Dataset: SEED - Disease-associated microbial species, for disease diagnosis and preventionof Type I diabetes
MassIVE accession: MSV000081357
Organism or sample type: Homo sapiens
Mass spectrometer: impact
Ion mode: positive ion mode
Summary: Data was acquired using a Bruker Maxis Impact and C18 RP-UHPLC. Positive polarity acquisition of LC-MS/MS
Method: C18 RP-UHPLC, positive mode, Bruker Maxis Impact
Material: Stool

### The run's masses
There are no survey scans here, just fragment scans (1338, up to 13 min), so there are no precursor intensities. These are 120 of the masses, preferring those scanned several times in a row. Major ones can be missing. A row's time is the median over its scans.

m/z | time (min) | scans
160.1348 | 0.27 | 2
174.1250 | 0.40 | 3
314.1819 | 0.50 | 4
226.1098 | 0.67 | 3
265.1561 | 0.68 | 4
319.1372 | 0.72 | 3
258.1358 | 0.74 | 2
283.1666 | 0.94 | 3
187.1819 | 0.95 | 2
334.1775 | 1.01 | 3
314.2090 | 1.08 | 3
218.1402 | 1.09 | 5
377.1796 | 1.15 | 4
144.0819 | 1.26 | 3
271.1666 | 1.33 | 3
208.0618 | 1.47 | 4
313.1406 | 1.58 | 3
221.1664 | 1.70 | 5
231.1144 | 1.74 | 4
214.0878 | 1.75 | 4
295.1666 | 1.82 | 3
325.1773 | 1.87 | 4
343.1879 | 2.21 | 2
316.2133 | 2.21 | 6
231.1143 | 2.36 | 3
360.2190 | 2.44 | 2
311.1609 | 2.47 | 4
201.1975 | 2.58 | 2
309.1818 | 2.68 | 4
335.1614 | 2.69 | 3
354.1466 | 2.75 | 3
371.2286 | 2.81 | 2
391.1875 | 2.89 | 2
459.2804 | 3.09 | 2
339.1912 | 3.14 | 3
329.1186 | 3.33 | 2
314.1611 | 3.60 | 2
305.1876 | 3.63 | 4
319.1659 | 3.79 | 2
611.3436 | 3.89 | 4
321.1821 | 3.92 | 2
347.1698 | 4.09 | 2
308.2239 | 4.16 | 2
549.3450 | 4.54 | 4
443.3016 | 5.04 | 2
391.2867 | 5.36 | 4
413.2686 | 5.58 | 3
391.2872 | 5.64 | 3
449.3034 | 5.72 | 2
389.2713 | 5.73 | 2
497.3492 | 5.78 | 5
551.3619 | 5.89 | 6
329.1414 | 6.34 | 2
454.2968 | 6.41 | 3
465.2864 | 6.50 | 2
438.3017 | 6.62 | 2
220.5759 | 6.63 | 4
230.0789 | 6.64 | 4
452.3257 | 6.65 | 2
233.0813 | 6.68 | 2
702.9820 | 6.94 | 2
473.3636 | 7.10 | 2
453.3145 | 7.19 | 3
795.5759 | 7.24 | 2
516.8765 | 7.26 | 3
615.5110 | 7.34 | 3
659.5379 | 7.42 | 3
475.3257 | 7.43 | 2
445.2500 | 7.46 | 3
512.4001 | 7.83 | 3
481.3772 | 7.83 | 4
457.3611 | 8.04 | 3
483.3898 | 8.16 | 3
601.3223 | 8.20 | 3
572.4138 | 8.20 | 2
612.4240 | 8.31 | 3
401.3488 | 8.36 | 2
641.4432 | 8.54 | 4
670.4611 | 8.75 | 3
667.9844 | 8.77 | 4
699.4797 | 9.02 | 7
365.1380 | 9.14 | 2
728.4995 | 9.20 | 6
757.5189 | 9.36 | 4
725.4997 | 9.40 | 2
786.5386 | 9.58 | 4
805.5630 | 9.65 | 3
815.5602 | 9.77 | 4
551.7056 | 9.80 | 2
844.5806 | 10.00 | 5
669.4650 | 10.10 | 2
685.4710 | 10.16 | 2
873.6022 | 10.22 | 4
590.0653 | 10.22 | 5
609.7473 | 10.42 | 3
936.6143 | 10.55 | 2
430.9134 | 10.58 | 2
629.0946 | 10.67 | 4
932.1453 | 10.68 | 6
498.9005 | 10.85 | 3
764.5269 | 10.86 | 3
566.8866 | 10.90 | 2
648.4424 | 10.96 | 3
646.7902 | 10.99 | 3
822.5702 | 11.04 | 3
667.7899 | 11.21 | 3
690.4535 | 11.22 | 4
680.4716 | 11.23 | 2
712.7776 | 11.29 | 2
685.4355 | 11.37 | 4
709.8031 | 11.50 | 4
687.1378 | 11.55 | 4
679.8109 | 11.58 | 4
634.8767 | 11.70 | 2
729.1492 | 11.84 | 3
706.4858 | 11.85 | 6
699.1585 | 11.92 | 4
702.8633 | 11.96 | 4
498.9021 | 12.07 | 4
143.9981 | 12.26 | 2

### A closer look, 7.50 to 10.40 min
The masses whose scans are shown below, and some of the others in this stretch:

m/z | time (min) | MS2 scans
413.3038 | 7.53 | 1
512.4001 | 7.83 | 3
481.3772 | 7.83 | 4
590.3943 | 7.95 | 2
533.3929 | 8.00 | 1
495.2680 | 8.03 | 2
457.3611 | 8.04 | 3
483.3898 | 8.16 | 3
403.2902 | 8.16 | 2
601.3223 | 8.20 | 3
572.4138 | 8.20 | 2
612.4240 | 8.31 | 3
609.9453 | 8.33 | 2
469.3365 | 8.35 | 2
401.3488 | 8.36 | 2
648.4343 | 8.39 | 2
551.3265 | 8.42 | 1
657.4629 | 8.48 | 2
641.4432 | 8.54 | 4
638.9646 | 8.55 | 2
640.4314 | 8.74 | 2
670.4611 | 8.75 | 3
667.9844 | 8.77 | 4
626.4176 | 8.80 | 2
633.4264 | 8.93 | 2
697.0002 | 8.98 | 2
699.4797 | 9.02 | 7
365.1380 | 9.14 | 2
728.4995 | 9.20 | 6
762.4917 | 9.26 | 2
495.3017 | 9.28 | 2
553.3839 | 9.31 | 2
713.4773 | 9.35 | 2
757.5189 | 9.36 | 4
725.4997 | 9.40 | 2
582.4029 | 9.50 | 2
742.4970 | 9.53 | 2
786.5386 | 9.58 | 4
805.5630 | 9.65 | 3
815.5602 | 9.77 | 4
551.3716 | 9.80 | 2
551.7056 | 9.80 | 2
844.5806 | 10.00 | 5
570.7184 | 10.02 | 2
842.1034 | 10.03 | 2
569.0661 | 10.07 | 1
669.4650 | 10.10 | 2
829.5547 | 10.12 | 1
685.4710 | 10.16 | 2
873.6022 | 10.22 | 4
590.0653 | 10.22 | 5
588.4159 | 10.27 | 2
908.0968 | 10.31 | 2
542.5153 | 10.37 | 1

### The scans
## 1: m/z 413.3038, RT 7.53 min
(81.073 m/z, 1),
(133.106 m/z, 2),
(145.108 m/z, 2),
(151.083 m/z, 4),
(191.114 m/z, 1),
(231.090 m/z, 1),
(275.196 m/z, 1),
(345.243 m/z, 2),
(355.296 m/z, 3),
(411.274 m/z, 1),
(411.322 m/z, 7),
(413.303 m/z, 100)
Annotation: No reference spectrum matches. Formula: undetermined. Losses from the precursor: C5H8 to 345.243. Fragments with one fitting formula: 145.108 C5H13N4O+.

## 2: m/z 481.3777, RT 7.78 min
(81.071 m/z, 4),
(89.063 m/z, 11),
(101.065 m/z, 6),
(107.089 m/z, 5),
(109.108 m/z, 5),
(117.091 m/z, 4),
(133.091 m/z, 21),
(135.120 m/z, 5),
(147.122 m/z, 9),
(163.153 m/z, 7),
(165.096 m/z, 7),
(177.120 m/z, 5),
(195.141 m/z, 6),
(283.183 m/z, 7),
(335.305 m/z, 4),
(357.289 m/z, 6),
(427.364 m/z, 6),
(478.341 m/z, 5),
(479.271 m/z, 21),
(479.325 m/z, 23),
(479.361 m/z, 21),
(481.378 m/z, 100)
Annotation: Tentative composition C25H53O8+. The call may need more than this one scan.

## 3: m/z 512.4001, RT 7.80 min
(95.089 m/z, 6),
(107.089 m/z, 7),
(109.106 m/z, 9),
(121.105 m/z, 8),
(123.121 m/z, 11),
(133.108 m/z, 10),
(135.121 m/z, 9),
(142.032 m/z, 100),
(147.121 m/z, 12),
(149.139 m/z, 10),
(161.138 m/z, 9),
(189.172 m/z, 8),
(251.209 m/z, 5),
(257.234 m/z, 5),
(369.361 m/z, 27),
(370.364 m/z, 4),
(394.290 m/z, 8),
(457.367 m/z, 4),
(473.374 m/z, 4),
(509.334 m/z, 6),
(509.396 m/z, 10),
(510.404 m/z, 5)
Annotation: Tentative composition C29H54NO6+. Much of the strong signal is not assigned to this ion.

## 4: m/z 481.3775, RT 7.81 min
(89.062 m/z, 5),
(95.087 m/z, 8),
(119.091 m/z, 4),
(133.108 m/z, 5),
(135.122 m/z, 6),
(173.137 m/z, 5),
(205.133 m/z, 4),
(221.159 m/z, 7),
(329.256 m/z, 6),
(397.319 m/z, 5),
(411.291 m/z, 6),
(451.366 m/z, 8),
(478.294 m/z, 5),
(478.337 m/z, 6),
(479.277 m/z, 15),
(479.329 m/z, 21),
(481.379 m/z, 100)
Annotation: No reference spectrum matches. Formula: undetermined. Losses from the precursor: CH2O to 451.366. Fragments with one fitting formula: 95.087 C7H11+.

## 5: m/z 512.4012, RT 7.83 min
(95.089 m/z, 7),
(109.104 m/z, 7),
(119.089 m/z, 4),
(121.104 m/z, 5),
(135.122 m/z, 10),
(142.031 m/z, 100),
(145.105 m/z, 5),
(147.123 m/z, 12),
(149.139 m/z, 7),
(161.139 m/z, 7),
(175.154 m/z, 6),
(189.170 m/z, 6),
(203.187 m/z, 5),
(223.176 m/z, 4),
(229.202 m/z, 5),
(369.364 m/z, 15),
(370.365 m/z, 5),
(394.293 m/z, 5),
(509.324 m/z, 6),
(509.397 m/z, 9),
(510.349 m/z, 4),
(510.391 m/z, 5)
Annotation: Tentative composition C29H54NO6+. A better scan would help confirm this. Confidence 0.70.

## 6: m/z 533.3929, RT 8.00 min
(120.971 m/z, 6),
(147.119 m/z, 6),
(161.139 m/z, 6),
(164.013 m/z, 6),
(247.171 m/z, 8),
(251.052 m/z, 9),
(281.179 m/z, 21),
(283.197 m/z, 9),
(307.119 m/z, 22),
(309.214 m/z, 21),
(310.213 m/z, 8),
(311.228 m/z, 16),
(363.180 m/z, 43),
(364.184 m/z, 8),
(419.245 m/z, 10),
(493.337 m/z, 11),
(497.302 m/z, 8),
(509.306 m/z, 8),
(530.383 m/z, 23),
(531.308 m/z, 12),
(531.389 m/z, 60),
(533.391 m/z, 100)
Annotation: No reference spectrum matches. Formula: undetermined. Fragments with one fitting formula: 147.119 C11H15+.

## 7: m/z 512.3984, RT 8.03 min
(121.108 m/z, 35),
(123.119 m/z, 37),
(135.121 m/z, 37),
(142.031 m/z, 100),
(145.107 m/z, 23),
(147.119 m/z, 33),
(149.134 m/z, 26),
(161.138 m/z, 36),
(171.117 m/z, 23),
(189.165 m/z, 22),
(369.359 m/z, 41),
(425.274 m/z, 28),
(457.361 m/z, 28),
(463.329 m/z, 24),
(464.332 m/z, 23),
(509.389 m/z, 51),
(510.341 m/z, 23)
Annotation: Tentative composition C29H54NO6+.

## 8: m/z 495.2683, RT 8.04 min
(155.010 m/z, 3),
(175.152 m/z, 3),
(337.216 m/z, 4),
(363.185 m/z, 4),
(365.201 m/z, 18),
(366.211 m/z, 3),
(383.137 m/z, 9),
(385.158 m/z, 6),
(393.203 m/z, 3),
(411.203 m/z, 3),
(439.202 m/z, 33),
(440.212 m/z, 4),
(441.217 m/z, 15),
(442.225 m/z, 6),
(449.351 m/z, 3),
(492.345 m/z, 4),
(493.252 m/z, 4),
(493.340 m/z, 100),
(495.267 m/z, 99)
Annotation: Tentative composition C30H40O4P+. A better scan would help confirm this.

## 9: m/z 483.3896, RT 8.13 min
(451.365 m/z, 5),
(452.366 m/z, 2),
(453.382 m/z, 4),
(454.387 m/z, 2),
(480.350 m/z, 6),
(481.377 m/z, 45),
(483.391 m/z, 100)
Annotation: Best formula C29H54O3S as [M+H]+; not identified further.
Peaks:
- 451.365 C28H51O2S+ (CH4O lost)
- 453.382 C28H53O2S+ (CH2O lost)
- 483.391 precursor

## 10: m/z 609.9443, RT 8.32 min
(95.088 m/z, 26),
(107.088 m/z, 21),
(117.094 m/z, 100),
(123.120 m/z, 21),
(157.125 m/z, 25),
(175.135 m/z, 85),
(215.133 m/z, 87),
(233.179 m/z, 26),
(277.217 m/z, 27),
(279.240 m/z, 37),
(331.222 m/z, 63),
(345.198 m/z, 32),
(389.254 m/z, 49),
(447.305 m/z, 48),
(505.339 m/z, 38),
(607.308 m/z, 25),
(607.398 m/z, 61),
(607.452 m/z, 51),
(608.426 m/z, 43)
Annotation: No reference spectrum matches. Formula: undetermined. Fragments with one fitting formula: 157.125 C9H17O2+, 107.088 C8H11+.

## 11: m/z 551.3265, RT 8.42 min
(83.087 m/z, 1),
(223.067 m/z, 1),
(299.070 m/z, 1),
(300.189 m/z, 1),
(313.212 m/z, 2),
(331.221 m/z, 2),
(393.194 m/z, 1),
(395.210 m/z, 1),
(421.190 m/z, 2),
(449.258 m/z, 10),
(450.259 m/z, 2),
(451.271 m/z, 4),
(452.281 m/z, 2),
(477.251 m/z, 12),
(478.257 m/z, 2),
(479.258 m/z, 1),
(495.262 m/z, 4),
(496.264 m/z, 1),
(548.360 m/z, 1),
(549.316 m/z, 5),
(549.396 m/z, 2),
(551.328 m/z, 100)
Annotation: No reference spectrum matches. Formula: undetermined. Losses from the precursor: C4H8 to 495.262. Fragments with one fitting formula: 83.087 C6H11+.

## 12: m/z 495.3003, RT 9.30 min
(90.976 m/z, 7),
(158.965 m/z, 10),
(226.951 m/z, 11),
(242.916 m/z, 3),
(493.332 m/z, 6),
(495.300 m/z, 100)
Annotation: Tentative composition C29H45NaO3P+. Another ion of the same compound would help confirm this.

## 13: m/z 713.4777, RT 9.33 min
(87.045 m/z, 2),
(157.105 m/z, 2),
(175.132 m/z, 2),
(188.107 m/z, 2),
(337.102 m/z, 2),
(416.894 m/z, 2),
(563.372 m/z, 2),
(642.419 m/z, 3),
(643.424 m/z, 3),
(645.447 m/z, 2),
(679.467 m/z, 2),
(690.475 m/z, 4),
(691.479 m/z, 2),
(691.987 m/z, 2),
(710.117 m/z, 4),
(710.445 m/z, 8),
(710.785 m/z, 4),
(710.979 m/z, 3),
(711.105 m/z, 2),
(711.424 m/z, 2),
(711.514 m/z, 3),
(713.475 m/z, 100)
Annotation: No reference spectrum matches. Formula: undetermined. Fragments with one fitting formula: 87.045 C4H7O2+.

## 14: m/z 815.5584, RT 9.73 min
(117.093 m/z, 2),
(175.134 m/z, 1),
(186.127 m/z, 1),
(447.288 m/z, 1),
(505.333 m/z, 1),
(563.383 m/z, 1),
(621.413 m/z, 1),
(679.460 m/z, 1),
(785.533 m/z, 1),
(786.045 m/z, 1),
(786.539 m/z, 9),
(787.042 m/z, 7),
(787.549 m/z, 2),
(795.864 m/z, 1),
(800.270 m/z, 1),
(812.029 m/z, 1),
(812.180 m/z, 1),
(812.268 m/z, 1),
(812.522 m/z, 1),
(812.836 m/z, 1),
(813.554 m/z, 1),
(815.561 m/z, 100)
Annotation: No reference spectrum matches. Formula: undetermined. Fragments with one fitting formula: 117.093 C6H13O2+.

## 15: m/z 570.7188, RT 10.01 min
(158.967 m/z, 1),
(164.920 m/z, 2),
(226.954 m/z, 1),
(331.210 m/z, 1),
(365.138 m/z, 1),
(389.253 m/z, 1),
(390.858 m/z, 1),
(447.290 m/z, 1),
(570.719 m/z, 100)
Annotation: Reads as inorganic or metal-containing ion. A better scan would help confirm this. Confidence 0.78.

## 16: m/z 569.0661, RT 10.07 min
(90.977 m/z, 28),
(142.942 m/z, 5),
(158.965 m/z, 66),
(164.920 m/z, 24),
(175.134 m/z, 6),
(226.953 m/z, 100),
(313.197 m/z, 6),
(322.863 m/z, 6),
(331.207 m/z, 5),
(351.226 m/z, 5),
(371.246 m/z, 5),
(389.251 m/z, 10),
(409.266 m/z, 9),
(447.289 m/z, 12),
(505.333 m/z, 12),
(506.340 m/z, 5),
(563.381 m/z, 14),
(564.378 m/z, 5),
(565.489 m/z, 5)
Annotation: Reads as inorganic or metal-containing ion. Confidence 0.80.

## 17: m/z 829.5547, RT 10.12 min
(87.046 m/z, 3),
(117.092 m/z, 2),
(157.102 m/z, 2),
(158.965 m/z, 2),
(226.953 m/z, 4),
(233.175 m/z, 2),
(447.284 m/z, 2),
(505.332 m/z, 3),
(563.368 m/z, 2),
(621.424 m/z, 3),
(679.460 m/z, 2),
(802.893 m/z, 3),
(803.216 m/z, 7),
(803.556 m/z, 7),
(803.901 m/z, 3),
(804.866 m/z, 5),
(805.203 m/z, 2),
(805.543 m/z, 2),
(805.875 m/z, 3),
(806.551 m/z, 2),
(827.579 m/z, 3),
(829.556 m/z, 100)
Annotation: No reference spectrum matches. Formula: undetermined. Fragments with one fitting formula: 157.102 C12H13+, 87.046 C4H7O2+.

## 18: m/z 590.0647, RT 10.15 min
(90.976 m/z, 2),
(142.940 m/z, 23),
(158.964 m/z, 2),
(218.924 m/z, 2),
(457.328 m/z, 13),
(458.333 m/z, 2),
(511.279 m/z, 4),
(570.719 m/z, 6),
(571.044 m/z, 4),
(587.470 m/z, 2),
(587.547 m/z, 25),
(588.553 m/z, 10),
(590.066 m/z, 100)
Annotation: Reads as inorganic or metal-containing ion. A better scan would help confirm this. Confidence 0.78.

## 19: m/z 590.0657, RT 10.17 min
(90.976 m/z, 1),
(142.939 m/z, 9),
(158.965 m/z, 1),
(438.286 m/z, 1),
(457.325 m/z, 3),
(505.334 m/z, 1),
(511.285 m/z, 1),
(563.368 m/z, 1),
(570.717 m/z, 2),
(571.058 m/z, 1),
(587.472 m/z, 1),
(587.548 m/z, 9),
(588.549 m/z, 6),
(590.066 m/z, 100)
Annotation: Reads as inorganic or metal-containing ion. A better scan would help confirm this. Confidence 0.78.

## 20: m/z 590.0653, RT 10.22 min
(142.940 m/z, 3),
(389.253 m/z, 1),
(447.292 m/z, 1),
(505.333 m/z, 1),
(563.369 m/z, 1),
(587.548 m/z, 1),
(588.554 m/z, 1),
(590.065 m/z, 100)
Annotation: Reads as inorganic or metal-containing ion. Confidence 0.80.

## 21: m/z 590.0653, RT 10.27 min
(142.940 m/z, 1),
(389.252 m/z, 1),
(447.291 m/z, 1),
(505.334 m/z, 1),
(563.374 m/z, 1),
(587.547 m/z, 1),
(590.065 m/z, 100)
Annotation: Reads as inorganic or metal-containing ion. A better scan would help confirm this. Confidence 0.78.

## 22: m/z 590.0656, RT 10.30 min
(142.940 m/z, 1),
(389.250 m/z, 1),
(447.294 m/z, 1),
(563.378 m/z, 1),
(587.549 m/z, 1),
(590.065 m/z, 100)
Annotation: Reads as inorganic or metal-containing ion. A better scan would help confirm this. Confidence 0.78.

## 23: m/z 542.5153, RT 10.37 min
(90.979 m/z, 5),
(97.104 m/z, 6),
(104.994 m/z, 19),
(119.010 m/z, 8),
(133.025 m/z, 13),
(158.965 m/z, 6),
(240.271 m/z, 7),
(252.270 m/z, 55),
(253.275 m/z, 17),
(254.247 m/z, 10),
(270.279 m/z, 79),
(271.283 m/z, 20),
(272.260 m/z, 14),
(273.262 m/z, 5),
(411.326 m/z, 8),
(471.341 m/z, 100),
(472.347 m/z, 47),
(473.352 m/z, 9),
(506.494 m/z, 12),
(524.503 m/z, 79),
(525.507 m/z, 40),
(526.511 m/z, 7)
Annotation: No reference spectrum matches. Formula: undetermined. Losses from the precursor: H2O to 524.503, 2 H2O to 506.494.

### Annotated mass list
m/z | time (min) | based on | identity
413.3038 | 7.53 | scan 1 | unknown
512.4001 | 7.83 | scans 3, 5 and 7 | tentatively C29H54NO6+ (the spectrum may be mixed)
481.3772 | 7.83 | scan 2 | tentatively C25H53O8+
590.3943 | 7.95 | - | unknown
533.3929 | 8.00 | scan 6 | unknown
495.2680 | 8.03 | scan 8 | tentatively C30H40O4P+
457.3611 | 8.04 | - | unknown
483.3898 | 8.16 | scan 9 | probably C29H54O3S [M+H]+
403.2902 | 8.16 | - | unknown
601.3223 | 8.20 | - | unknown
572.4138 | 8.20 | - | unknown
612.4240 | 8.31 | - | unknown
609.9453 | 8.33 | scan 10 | unknown
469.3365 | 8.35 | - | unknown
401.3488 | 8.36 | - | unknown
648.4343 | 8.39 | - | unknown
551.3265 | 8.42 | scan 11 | unknown
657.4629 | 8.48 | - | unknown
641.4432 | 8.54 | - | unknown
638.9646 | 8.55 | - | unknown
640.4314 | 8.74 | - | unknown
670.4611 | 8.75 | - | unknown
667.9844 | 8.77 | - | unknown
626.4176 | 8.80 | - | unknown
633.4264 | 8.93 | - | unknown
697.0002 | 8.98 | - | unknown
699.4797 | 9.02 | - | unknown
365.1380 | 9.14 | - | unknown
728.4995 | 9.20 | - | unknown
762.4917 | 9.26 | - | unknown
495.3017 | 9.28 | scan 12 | tentatively C29H45NaO3P+
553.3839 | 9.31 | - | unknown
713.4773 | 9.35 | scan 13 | unknown
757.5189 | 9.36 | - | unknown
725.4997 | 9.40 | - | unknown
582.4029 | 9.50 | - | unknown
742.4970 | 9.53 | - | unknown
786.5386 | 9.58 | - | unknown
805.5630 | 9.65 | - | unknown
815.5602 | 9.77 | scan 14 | unknown
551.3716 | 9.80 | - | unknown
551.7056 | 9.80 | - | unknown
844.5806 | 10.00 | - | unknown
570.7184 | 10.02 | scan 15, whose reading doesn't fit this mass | unknown
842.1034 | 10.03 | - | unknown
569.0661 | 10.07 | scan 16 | probably an inorganic or metal-containing ion
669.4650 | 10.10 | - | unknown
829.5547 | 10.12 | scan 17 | unknown
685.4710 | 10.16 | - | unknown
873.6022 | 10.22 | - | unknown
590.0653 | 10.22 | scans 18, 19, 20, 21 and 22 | probably an inorganic or metal-containing ion
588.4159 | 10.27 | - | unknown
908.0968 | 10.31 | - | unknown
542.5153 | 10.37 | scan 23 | unknown